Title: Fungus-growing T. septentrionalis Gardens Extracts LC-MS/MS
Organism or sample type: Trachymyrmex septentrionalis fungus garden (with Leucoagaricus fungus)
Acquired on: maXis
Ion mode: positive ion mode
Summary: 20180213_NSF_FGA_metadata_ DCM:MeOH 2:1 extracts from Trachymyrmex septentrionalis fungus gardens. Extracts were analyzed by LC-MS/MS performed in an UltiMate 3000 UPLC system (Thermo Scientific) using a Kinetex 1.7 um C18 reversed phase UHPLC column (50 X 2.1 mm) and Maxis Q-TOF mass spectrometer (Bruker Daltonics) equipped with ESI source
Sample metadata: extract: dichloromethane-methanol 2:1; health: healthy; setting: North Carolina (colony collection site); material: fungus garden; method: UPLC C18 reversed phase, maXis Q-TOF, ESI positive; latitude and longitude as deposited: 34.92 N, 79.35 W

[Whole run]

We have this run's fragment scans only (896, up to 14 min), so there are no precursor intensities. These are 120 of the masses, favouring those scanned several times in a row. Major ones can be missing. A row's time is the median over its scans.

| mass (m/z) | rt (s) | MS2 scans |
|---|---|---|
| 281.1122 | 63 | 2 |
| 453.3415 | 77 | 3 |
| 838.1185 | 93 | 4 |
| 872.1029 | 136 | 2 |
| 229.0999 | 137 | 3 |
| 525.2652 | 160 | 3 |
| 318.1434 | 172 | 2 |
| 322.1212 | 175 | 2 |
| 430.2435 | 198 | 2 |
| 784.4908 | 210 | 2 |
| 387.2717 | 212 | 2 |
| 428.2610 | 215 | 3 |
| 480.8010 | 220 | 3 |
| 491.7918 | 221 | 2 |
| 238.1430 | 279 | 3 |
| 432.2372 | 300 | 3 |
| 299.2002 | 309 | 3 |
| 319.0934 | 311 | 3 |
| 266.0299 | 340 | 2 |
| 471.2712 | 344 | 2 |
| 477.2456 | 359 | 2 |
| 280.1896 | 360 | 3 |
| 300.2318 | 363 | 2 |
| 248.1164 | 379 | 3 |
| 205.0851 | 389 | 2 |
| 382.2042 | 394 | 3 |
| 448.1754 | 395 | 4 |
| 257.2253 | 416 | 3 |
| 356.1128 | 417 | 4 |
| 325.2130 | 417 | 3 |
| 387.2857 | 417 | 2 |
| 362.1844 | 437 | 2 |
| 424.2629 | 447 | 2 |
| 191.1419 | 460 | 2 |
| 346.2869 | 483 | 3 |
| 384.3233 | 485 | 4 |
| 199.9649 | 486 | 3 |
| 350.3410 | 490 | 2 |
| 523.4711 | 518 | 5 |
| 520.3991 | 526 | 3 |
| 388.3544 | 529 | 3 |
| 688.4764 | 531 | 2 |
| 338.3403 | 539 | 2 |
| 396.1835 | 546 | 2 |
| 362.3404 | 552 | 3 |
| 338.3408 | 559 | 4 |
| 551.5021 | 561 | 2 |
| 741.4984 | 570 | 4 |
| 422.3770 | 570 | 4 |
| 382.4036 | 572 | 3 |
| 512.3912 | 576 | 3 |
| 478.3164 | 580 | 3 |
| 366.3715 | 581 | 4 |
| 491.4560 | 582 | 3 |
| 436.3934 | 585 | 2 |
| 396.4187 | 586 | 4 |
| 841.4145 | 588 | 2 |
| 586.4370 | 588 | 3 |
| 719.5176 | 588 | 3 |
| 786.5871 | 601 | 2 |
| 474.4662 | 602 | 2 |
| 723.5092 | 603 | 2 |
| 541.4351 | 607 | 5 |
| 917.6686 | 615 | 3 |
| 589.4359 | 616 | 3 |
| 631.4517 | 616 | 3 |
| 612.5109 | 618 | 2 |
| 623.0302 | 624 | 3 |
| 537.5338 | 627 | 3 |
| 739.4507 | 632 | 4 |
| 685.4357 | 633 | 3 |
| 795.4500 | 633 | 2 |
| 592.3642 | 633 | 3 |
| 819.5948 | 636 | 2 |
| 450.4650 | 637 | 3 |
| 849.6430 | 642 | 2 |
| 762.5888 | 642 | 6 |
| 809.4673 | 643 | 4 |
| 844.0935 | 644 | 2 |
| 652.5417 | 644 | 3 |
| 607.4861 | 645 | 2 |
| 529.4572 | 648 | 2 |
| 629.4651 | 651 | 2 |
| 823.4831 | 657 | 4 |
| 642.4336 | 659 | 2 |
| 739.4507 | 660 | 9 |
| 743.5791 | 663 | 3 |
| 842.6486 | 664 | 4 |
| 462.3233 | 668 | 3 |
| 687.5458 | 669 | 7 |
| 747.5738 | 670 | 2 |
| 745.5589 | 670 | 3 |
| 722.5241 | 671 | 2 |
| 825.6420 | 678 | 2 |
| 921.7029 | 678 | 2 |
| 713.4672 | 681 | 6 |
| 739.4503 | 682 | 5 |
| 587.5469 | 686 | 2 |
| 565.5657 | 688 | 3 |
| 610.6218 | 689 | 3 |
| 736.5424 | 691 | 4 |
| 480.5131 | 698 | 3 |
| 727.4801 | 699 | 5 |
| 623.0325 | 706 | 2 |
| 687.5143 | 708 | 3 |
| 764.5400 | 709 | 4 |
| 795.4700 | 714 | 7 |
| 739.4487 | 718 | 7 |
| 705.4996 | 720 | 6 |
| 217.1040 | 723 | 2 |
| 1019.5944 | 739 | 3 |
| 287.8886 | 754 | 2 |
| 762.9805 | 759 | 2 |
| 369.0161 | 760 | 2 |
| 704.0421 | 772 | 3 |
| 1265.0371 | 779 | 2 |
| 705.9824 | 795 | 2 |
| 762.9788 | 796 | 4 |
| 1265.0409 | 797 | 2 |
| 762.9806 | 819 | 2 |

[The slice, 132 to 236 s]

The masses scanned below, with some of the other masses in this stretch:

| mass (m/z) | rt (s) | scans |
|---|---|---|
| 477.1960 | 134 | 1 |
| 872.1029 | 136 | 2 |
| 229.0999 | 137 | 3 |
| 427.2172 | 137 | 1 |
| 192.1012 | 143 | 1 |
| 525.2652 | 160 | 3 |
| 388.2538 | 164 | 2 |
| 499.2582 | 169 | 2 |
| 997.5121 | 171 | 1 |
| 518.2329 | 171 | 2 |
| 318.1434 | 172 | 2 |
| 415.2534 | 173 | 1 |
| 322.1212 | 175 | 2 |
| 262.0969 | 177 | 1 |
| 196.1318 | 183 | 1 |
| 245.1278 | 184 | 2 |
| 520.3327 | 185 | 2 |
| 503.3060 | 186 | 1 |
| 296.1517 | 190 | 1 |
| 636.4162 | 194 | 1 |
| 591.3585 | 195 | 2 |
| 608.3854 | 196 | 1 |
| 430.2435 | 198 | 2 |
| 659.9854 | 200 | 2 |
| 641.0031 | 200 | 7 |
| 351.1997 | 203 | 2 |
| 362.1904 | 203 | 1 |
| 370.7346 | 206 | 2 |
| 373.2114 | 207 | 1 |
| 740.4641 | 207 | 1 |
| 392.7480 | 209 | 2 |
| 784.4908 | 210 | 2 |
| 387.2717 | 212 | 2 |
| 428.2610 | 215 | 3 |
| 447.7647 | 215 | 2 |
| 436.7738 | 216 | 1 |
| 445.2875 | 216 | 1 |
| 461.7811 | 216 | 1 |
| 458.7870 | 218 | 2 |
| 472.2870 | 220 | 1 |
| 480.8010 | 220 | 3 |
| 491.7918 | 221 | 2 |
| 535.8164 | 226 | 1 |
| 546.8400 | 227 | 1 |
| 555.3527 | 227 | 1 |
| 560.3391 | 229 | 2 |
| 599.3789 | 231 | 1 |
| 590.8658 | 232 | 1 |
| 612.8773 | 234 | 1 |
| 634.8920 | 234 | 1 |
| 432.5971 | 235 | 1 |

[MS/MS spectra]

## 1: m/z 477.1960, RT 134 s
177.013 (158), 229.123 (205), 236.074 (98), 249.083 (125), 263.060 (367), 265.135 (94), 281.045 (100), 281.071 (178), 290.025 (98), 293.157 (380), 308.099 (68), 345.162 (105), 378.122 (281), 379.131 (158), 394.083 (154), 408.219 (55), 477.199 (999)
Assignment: Likely formula C20H30N4O8 ([M+Na]+, ion C20H30N4NaO8+). Another ion of the same compound would help confirm this. Estimated probability 0.76.
Fragment ions: 177.013: C2H6N2NaO6+; 229.123: C15H17O2+; 236.074: C6H15NNaO7+; 263.060: C5H12N4NaO7+; 265.135: C17H17N2O+; 293.157: C12H22N4NaO3+ (loss of C8H8O5); 345.162: C13H26N2NaO7+ (loss of C7H4N2O); 477.199: C20H30N4NaO8+ (precursor)

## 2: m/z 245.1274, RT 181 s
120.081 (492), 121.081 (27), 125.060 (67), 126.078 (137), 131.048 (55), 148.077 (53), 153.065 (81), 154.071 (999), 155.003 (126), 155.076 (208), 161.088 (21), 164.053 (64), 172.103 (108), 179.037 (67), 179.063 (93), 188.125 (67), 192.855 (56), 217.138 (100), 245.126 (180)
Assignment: Likely formula C14H16N2O2 ([M+H]+, ion C14H17N2O2+). Some main peaks are unassigned, so the spectrum may be mixed.

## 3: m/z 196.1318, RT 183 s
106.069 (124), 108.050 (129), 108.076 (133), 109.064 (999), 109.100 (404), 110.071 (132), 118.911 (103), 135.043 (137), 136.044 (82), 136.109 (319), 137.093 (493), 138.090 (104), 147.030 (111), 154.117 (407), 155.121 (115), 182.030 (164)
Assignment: Composition C11H18NO2+; not identified further. A better scan would help confirm this. Some main peaks are unassigned, so the spectrum may be mixed.

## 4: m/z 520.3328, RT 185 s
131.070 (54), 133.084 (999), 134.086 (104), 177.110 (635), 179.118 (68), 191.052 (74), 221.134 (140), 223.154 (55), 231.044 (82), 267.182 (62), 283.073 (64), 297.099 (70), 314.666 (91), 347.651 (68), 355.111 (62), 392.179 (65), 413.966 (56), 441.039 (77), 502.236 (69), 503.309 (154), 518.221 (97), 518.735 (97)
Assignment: Tentative composition C22H50NO12+. Some main peaks are unassigned, so the spectrum may be mixed.

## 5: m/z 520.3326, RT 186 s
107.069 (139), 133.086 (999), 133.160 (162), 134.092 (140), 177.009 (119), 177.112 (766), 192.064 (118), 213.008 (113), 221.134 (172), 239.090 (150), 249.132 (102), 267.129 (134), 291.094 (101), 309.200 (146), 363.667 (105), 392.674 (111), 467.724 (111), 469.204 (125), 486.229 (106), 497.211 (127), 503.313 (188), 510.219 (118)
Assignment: [M+NH4]+ of C22H46O12, probably undecaethylene glycol, OCCOCCOCCOCCOCCOCCOCCOCCOCCOCCOCCO. Estimated probability 0.85. Class: Organooxygen compounds.
Candidates for C22H46O12 [M+NH4]+, with the chance of each: 0.85 undecaethylene glycol, OCCOCCOCCOCCOCCOCCOCCOCCOCCOCCOCCO; 0.15 not listed
Fragment ions: 133.086: C6H13O3+ from *CCOCCOCCO; 177.112: C8H17O4+ from *CCOCCOCCOCCO; 239.090: C12H15O5+; 249.132: C11H21O6+; 291.094: C8H19O11+

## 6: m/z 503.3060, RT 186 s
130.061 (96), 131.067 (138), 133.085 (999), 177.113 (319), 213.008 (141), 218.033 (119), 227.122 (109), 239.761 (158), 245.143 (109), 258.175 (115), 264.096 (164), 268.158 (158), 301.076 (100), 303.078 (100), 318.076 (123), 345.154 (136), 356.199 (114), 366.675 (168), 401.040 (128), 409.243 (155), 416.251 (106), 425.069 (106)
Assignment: Elutes with scan 5, and together they fit one molecule, C22H46O12, as [M+NH4]+ there and [M+H]+ here. The ion is then C22H47O12+.

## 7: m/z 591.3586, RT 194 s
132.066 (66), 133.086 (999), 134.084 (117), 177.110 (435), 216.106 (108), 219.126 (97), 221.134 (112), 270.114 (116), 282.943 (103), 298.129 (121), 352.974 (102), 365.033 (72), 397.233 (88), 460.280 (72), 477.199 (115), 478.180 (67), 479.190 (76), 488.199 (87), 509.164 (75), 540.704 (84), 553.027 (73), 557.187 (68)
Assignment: [M+H]+ of C26H54O14, probably HO-PEG13-OH, OCCOCCOCCOCCOCCOCCOCCOCCOCCOCCOCCOCCOCCO. Some main peaks are unassigned, so the spectrum may be mixed.

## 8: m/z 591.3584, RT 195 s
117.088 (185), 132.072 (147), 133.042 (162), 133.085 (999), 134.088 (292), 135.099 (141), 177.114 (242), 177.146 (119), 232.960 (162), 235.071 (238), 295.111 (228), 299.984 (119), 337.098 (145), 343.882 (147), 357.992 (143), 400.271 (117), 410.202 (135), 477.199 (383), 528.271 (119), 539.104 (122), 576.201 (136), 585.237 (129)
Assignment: Tentative composition C26H55O14+. A better scan would help confirm this. Some main peaks are unassigned, so the spectrum may be mixed.

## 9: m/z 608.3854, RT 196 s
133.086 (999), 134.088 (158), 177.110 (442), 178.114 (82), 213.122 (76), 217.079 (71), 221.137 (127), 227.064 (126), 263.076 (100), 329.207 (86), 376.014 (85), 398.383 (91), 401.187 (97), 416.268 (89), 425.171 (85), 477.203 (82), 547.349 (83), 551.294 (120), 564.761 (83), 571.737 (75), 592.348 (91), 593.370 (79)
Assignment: Elutes with scan 7, and the two masses fit one molecule, C26H54O14, as [M+H]+ there and [M+NH4]+ here. [M+NH4]+ of C26H54O14, probably HO-PEG13-OH, OCCOCCOCCOCCOCCOCCOCCOCCOCCOCCOCCOCCOCCO. Estimated probability 0.86. Class: Organooxygen compounds.
Candidates for C26H54O14 [M+NH4]+, with the chance of each: 0.86 HO-PEG13-OH, OCCOCCOCCOCCOCCOCCOCCOCCOCCOCCOCCOCCOCCO; 0.14 not listed
Fragment ions: 133.086: C6H13O3+ from *CCOCCOCCO; 221.137: C10H21O5+ from *CCOCCOCCOCCOCCO; 263.076: C10H15O8+

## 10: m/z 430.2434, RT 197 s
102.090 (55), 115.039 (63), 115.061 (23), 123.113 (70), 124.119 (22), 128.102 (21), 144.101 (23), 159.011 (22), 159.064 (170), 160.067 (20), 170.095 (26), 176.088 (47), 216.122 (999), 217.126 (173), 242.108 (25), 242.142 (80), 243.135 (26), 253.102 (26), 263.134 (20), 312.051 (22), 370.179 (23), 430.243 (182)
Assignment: Tentative composition C21H36NO8+. A better scan would help confirm this. Estimated probability 0.81.
Fragment ions: 115.039: C5H7O3+; 216.122: C10H18NO4+; 430.243: C21H36NO8+ (precursor)

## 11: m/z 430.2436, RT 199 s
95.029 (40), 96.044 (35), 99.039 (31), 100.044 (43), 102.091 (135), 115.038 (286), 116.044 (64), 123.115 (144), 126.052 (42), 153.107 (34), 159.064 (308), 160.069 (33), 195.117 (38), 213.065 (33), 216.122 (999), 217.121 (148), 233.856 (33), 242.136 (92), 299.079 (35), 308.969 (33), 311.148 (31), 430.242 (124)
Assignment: [M+H]+ of C21H35NO8, probably COC(=O)CCC(=O)OCCN1C(C)(C)CC(OC(=O)CCC(=O)OC)CC1(C)C. Estimated probability 0.75.
Candidates for C21H35NO8 [M+H]+, with the chance of each: 0.75 COC(=O)CCC(=O)OCCN1C(C)(C)CC(OC(=O)CCC(=O)OC)CC1(C)C; 0.25 not listed
Fragment ions: 102.091: C5H12NO+; 115.038: C5H7O3+ from *C(=O)CCC(=O)OC; 159.064: C7H11O4+ from *CCOC(=O)CCC(=O)OC; 216.122: C10H18NO4+; 217.121: C14H17O2+; 430.242: C21H36NO8+ (precursor)

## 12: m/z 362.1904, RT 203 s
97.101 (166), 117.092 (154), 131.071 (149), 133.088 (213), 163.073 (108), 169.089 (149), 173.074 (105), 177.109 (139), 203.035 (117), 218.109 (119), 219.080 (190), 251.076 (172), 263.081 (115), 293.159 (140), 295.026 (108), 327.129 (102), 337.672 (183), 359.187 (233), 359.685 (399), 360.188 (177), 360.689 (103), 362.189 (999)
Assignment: Fragments with one fitting formula: 131.071 C6H11O3+, 117.092 C6H13O2+, 97.101 C7H13+. No confident formula. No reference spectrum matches.

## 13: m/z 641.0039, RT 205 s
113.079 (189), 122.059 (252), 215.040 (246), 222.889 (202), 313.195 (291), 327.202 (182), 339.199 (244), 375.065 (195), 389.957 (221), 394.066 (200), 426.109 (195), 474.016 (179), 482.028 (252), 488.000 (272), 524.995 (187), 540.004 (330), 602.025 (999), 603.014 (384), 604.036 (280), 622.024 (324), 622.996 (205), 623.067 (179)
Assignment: Neutral losses: H2O to 622.996. No confident formula. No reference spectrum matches.

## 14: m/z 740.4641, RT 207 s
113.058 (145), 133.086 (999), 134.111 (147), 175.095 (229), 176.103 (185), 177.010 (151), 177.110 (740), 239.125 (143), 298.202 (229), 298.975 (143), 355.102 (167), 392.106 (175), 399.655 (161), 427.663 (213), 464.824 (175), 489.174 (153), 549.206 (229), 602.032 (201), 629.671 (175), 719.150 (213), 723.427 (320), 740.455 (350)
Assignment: Tentative composition C32H70NO17+. Some main peaks are unassigned, so the spectrum may be mixed.

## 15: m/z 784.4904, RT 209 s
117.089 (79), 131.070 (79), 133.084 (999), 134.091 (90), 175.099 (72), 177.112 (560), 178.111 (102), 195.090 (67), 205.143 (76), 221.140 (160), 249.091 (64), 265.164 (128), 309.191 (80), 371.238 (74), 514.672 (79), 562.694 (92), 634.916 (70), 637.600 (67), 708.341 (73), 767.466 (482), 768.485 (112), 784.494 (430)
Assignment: Tentative composition C34H74NO18+. Estimated probability 0.74.
Fragment ions: 131.070: C6H11O3+; 177.112: C8H17O4+; 205.143: C10H21O4+; 221.140: C10H21O5+; 249.091: C17H13O2+; 265.164: C12H25O6+; 309.191: C14H29O7+; 371.238: C27H31O+; 767.466: C34H71O18+ (loss of NH3); 784.494: C34H74NO18+ (precursor)

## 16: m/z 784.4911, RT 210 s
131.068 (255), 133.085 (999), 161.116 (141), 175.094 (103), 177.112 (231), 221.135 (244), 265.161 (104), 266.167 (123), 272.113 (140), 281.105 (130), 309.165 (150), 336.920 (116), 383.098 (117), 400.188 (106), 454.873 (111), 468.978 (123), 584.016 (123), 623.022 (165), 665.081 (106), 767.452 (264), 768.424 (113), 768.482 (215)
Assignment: [M+NH4]+ of C34H70O18, probably HO-PEG17-OH, OCCOCCOCCOCCOCCOCCOCCOCCOCCOCCOCCOCCOCCOCCOCCOCCOCCO. Estimated probability 0.84.
Candidates for C34H70O18 [M+NH4]+, with the chance of each: 0.84 HO-PEG17-OH, OCCOCCOCCOCCOCCOCCOCCOCCOCCOCCOCCOCCOCCOCCOCCOCCOCCO; 0.16 not listed
Fragment ions: 133.085: C6H13O3+ from *CCOCCOCCO; 161.116: C8H17O3+; 177.112: C8H17O4+ from *CCOCCOCCOCCO; 265.161: C19H21O+; 266.167: C19H22O+•; 272.113: C12H18NO6+; 281.105: C17H15NO3+•; 309.165: C24H21+; 383.098: C17H19O10+

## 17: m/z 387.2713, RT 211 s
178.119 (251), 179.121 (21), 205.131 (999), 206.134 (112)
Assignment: Composition C20H36N4NaO2+; not identified further. Estimated probability 0.98.
Fragment ions: 205.131: C10H18N2NaO+ (loss of C10H18N2O)

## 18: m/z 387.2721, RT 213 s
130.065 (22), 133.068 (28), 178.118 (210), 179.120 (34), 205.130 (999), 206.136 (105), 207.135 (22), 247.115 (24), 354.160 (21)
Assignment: Tentative composition C20H36N4NaO2+. A better scan would help confirm this.

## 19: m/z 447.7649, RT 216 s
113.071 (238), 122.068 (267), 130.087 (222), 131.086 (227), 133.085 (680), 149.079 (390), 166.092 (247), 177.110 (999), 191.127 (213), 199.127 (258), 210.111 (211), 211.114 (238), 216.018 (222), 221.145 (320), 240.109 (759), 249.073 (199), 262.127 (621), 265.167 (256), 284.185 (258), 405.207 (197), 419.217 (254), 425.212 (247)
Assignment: Fragments with one fitting formula: 131.086 C10H11+, 130.087 C6H12NO2+, 113.071 C5H9N2O+. No confident formula. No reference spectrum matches.

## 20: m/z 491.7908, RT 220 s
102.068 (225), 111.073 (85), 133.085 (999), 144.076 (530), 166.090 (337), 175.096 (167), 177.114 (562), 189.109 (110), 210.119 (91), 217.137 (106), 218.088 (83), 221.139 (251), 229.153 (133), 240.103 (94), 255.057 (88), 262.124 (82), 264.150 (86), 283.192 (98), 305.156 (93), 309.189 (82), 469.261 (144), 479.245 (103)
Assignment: Fragments with one fitting formula: 144.076 C5H10N3O2+. No confident formula. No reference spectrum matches.

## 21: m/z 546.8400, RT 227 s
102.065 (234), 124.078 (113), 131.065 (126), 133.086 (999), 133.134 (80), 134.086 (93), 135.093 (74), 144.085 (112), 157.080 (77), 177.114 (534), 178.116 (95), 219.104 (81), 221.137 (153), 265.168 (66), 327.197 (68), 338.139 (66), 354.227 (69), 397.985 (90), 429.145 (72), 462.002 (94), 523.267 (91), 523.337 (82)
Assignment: Fragments with one fitting formula: 133.134 C6H17N2O+, 102.065 C3H8N3O+. No confident formula. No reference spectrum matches.

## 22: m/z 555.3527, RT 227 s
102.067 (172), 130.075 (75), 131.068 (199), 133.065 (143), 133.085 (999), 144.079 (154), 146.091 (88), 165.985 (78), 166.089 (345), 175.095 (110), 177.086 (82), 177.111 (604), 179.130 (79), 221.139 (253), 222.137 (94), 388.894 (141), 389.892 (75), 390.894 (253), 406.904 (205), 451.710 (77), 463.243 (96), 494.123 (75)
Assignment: Tentative composition C30H51O9+. Estimated probability 0.70.
Candidates for C30H50O9 [M+H]+, with the chance of each: 0.13 O=C(CCCCCCCCCCOc1ccccc1)OCC1COCCOCCOCCOCCOCCO1; 0.07 CCCCCCCCCCc1ccc(OCC2COCCOCCOCCOCCOCCO2)c(C(=O)O)c1; 0.80 not listed
Fragment ions: 133.065: C9H9O+; 133.085: C6H13O3+; 177.111: C8H17O4+; 221.139: C10H21O5+

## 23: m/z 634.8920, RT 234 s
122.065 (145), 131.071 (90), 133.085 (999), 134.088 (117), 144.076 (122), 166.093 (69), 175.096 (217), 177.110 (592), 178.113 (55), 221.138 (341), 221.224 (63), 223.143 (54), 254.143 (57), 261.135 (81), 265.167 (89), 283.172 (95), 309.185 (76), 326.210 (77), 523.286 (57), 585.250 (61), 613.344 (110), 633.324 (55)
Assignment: Fragments with one fitting formula: 144.076 C5H10N3O2+, 131.071 C6H11O3+. No confident formula. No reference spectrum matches.

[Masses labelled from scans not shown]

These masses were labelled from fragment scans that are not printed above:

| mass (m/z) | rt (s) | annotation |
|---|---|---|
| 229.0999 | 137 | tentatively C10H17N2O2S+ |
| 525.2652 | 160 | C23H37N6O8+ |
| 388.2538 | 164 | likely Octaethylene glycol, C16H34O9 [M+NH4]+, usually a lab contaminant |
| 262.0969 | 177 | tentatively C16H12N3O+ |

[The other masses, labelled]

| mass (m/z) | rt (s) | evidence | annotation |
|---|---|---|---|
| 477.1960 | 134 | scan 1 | probably C20H30N4O8 [M+Na]+ |
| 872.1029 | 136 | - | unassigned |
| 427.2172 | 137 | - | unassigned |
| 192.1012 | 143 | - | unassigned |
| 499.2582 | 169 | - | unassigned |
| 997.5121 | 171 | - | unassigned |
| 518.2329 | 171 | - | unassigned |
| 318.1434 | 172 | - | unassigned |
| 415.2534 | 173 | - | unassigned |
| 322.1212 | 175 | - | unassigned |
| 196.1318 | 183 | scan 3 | probably C11H18NO2+ (the spectrum may be mixed) |
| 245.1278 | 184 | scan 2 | probably C14H16N2O2 [M+H]+ (the spectrum may be mixed) |
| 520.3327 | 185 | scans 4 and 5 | likely undecaethylene glycol, C22H46O12 [M+NH4]+, usually a lab contaminant |
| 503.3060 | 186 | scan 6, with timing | probably [M+H]+ of the molecule that gives 520.3327 (likely undecaethylene glycol), usually a lab contaminant |
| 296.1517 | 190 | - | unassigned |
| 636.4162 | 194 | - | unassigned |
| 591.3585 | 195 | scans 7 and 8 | likely HO-PEG13-OH, C26H54O14 [M+H]+ (the spectrum may be mixed), usually a lab contaminant |
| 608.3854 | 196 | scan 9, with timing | probably [M+NH4]+ of the molecule that gives 591.3585 (likely HO-PEG13-OH), usually a lab contaminant |
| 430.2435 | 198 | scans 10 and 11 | likely COC(=O)CCC(=O)OCCN1C(C)(C)CC(OC(=O)CCC(=O)OC)CC1(C)C, C21H35NO8 [M+H]+, usually a lab contaminant |
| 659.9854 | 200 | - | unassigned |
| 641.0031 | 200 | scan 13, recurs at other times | unassigned (perhaps background, or a peak's tail) |
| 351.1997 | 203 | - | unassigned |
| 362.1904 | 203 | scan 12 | unassigned |
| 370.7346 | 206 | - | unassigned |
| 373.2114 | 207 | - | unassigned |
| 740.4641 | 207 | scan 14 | tentatively C32H70NO17+ (the spectrum may be mixed) |
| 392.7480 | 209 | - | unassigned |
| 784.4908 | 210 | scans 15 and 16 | likely HO-PEG17-OH, C34H70O18 [M+NH4]+, usually a lab contaminant |
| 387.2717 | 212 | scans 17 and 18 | C20H36N4NaO2+ |
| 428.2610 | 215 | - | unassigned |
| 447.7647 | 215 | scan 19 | unassigned |
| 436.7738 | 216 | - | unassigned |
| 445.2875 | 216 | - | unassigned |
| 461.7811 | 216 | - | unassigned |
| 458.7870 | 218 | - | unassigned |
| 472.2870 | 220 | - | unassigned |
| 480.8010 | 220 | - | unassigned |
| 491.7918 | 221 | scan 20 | unassigned |
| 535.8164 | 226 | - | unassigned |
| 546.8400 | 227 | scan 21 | unassigned |
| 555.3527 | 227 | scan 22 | tentatively C30H51O9+ |
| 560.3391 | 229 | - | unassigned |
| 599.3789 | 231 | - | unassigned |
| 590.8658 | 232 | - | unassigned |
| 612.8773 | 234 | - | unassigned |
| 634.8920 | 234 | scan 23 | unassigned |
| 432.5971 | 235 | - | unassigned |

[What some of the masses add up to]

- At 185 s, 2 masses probably come from one molecule, likely undecaethylene glycol (C22H46O12), usually a lab contaminant: 520.3327 [M+NH4]+ and 503.3060 [M+H]+.
- At 195 s, 2 masses probably come from one molecule, likely HO-PEG13-OH (C26H54O14), usually a lab contaminant: 591.3585 [M+H]+ and 608.3854 [M+NH4]+.